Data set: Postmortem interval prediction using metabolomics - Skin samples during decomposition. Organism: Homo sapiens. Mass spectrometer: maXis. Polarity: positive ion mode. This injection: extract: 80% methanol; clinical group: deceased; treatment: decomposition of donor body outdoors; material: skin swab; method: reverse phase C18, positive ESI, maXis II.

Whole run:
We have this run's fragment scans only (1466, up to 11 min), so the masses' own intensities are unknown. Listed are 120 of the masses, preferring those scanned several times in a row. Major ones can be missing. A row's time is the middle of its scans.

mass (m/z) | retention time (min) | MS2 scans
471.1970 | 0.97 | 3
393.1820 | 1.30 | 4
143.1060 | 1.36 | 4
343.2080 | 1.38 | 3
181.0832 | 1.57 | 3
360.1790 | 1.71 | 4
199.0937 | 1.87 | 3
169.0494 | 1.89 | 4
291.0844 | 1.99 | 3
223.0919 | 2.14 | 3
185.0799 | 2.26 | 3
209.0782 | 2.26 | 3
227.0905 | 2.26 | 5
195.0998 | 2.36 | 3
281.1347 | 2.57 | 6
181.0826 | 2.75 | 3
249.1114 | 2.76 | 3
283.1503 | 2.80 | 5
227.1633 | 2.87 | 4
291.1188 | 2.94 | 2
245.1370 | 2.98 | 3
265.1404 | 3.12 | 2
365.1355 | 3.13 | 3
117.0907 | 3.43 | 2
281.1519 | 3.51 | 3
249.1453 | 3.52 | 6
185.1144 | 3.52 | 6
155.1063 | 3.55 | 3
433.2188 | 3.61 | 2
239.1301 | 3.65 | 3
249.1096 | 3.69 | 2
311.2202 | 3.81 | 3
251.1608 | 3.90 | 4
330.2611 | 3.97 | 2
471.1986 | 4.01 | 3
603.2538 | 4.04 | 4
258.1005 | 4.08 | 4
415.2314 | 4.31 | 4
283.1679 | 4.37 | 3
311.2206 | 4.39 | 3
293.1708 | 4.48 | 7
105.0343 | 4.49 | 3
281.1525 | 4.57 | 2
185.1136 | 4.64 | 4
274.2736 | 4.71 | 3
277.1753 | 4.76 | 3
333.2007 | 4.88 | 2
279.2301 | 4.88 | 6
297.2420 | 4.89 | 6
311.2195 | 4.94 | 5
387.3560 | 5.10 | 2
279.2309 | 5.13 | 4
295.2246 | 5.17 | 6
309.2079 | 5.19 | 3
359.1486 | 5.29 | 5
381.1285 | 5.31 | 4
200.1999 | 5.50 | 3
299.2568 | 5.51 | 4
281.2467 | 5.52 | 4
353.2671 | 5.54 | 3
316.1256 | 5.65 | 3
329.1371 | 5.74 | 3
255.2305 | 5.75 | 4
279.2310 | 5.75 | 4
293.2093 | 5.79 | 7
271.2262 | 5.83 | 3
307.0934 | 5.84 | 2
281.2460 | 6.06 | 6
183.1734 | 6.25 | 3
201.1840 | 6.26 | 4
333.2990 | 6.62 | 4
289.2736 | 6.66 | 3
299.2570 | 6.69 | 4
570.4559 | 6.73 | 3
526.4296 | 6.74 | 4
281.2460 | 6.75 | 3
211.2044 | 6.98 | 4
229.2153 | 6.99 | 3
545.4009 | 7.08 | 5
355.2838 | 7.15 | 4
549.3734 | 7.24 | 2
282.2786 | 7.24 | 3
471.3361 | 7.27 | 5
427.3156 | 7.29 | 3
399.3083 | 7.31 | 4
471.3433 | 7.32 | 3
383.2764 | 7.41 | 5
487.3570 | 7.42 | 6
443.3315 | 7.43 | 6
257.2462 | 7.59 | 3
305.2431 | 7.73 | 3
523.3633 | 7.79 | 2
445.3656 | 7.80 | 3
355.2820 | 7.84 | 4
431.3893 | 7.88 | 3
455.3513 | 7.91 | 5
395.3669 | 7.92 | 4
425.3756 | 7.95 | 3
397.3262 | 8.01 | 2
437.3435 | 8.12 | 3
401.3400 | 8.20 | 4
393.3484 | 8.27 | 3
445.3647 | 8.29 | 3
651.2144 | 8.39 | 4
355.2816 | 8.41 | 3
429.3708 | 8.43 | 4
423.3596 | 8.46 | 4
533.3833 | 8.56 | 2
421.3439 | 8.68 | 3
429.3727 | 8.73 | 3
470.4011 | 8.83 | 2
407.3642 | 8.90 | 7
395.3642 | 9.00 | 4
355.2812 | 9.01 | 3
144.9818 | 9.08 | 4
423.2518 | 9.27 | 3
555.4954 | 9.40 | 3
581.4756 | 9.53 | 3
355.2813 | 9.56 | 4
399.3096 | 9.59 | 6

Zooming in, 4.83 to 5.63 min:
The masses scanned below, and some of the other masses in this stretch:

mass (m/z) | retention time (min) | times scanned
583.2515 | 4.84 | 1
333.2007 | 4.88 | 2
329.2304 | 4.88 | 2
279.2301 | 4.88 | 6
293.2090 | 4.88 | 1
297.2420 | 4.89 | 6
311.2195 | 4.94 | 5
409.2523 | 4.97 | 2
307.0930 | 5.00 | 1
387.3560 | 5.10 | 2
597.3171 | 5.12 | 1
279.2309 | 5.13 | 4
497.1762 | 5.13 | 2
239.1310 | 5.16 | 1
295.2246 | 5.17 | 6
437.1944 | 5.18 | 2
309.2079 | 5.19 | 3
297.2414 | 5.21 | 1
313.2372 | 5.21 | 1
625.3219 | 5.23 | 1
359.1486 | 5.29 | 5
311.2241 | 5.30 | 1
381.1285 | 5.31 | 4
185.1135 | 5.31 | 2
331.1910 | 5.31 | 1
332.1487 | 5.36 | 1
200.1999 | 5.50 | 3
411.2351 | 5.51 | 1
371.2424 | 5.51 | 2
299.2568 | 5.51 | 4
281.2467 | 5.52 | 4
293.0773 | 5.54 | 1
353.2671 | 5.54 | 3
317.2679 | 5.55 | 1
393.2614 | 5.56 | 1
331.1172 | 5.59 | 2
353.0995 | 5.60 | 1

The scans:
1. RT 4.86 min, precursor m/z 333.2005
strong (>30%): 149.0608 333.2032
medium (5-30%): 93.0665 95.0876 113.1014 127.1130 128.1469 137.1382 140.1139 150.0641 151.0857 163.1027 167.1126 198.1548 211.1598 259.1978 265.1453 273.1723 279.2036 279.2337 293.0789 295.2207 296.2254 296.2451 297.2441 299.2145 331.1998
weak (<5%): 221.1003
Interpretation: Ion formula C18H30NaO4+; adduct and structure open. Another ion of the same compound would help confirm this. Estimated probability 0.93.

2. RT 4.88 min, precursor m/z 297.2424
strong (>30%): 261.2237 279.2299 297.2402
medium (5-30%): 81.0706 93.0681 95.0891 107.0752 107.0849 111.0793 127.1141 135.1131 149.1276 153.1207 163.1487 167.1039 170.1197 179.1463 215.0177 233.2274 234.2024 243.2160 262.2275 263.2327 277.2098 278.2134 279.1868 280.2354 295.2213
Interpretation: Ion formula C18H33O3+; adduct and structure open. Estimated probability 0.99.

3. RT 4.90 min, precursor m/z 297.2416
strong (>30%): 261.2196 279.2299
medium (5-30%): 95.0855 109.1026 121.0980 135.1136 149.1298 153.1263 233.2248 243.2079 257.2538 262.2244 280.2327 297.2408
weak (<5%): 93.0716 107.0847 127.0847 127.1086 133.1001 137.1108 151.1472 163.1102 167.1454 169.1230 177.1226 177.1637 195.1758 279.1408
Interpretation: Ion formula C18H33O3+; adduct and structure open. Estimated probability 1.00.

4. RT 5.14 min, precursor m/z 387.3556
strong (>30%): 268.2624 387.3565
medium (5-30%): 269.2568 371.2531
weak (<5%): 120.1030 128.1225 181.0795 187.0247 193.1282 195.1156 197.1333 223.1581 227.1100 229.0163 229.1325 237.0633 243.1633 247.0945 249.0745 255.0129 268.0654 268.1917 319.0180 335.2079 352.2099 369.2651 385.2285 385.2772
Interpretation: Tentatively CCCCCCCCCCCCCC(=O)NCCC[N+](C)(C)CC(O)CO or a related isomer (C22H47N2O3, [M]+). A better scan would help confirm this. Estimated probability 0.65.

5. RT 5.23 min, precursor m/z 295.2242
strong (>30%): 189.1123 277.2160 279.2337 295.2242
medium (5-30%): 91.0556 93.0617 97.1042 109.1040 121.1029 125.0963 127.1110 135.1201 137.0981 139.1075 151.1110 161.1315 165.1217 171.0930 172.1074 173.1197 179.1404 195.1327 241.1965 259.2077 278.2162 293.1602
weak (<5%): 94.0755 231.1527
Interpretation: Ion formula C18H31O3+; adduct and structure open. Estimated probability 0.92. Likely class: Fatty Acyls.

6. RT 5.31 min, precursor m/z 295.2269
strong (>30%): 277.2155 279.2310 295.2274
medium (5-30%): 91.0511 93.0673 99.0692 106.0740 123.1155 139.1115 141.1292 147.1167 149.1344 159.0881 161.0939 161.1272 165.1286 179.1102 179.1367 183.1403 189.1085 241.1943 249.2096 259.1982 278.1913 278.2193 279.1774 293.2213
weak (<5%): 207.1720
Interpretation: Ion formula C18H31O3+; adduct and structure open. Estimated probability 0.98.

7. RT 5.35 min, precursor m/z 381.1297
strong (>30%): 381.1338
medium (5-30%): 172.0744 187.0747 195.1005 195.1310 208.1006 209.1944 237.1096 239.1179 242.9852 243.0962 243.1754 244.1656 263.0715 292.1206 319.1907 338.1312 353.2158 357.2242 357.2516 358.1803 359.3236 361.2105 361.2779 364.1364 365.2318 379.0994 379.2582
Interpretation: Ion formula probably C20H22NaO6+. Another ion of the same compound would help confirm this.

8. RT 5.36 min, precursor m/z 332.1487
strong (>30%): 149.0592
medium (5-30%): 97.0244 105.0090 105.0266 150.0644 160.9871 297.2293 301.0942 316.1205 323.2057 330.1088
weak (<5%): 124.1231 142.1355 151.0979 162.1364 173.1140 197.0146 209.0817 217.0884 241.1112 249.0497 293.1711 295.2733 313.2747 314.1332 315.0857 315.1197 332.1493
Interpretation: C18H22NO5+; most likely C18H18O5 as [M+NH4]+. No structure assigned. A better scan would help confirm this. Estimated probability 0.86.
Structure candidates for C18H18O5 [M+NH4]+, most likely first: Diethylene glycol dibenzoate, O=C(OCCOCCOC(=O)c1ccccc1)c1ccccc1 43% | not listed 57%

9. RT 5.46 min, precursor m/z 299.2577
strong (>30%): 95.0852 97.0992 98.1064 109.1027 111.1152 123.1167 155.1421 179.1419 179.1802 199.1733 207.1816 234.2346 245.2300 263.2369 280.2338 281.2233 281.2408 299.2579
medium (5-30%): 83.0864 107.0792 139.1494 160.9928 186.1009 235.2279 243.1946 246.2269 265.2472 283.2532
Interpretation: Ion formula probably C18H35O3+. Some main peaks are unassigned, so the spectrum may be mixed.

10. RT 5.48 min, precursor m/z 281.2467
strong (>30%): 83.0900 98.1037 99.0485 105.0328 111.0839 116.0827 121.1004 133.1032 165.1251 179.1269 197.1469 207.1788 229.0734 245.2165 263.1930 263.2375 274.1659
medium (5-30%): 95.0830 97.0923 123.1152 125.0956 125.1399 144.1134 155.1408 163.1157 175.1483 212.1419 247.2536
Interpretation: Ion formula probably C18H33O2+. Some main peaks are unassigned, so the spectrum may be mixed.

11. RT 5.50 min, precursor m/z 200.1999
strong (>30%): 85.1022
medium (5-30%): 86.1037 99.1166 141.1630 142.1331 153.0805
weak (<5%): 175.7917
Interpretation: Ion formula C12H26NO+; adduct and structure open. Estimated probability 0.99.

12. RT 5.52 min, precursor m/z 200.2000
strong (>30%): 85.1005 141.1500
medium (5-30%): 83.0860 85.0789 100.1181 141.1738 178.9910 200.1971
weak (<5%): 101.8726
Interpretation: Ion formula probably C12H26NO+. Estimated probability 0.89.
Structure candidates for C12H25NO [M+H]+, most likely first: N,2-diethyl-3-methyl-2-propan-2-ylbutanamide, CCNC(=O)C(CC)(C(C)C)C(C)C 10% | 3-methyl-1-(3-methylpentan-2-yl)piperidin-4-ol, CCC(C)C(C)N1CCC(O)C(C)C1 3% | not listed 87%

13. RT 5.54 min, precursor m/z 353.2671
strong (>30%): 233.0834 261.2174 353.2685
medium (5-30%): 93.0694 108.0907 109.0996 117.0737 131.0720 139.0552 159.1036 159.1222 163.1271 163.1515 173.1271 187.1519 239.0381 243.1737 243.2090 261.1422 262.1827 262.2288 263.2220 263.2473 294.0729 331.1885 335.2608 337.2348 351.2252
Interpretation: Ion formula C21H37O4+; adduct and structure open. Some main peaks are unassigned, so the spectrum may be mixed.

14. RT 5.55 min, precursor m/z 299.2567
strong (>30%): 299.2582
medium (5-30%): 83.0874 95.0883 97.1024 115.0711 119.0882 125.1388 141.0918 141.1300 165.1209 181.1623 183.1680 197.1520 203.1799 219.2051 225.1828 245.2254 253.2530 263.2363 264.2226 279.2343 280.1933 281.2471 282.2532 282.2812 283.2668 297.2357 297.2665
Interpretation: Ion formula C18H35O3+; adduct and structure open.

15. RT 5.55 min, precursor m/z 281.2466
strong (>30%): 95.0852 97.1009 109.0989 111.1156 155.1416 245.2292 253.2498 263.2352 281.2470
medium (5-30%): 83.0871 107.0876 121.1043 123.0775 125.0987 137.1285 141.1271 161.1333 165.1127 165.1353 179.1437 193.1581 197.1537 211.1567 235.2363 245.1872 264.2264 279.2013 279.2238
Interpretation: Ion formula C18H33O2+; adduct and structure open.

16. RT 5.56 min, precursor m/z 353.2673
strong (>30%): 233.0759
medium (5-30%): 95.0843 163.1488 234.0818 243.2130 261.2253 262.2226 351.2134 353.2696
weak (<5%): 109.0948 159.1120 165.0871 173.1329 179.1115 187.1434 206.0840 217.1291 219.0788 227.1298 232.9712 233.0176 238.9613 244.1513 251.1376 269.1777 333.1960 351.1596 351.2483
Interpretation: Ion formula C21H37O4+; adduct and structure open. A better scan would help confirm this.

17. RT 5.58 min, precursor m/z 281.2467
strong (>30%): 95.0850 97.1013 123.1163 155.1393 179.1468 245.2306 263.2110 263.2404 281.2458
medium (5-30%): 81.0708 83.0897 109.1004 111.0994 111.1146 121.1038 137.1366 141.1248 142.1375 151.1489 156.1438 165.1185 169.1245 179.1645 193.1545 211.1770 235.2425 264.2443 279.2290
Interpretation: Ion formula C18H33O2+; adduct and structure open. Some main peaks are unassigned, so the spectrum may be mixed.

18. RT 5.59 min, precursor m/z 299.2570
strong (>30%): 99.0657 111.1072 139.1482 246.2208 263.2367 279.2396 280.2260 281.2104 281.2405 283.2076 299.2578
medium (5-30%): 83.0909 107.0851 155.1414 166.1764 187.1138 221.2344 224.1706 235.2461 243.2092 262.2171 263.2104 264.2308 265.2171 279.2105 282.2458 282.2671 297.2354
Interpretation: Ion formula probably C18H35O3+. A better scan would help confirm this. Some main peaks are unassigned, so the spectrum may be mixed.

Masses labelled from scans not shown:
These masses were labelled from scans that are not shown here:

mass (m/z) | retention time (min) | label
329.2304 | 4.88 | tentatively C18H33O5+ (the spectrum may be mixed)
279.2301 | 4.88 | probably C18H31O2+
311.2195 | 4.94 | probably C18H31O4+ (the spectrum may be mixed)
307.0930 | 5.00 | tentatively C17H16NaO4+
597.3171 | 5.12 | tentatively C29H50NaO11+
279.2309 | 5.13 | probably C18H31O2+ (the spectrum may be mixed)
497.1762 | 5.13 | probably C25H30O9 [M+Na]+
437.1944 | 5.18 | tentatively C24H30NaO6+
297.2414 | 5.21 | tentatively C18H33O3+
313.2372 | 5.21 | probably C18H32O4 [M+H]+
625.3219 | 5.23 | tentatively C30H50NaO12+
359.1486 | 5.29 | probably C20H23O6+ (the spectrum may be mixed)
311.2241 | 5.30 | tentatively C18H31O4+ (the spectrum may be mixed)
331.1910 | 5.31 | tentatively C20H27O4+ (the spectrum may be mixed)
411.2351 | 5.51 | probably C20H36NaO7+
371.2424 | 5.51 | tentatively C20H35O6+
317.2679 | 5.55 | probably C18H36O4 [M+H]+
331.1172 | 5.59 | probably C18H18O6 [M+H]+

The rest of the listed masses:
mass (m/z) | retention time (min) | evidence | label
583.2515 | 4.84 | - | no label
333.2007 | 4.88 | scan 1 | probably C18H30NaO4+
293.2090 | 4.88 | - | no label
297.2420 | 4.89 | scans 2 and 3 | C18H33O3+
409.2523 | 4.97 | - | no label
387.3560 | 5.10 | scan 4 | tentatively CCCCCCCCCCCCCC(=O)NCCC[N+](C)(C)CC(O)CO or an isomer, C22H47N2O3 [M]+, usually a lab contaminant
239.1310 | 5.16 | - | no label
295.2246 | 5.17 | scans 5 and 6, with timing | probably [M+H-H2O]+ of the molecule that gives 313.2372 (C18H32O4)
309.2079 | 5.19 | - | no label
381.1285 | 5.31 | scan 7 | tentatively C20H22NaO6+
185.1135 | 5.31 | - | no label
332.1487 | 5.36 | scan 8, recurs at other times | probably C18H18O5 [M+NH4]+ (perhaps background, or a peak's tail)
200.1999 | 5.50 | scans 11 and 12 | C12H26NO+
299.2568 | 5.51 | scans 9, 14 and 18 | tentatively C18H35O3+ (the spectrum may be mixed)
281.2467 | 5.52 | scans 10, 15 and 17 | tentatively C18H33O2+ (the spectrum may be mixed)
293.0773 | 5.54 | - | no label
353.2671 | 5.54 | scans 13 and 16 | probably C21H37O4+ (the spectrum may be mixed)
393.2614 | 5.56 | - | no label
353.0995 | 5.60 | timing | probably [M+Na]+ of the molecule that gives 331.1172 (C18H18O6)

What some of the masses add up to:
- At 5.21 min, 2 masses probably come from one molecule, C18H32O4: 313.2372 [M+H]+ and 295.2246 [M+H-H2O]+.
- At 5.59 min, 2 masses probably come from one molecule, C18H18O6: 331.1172 [M+H]+ and 353.0995 [M+Na]+.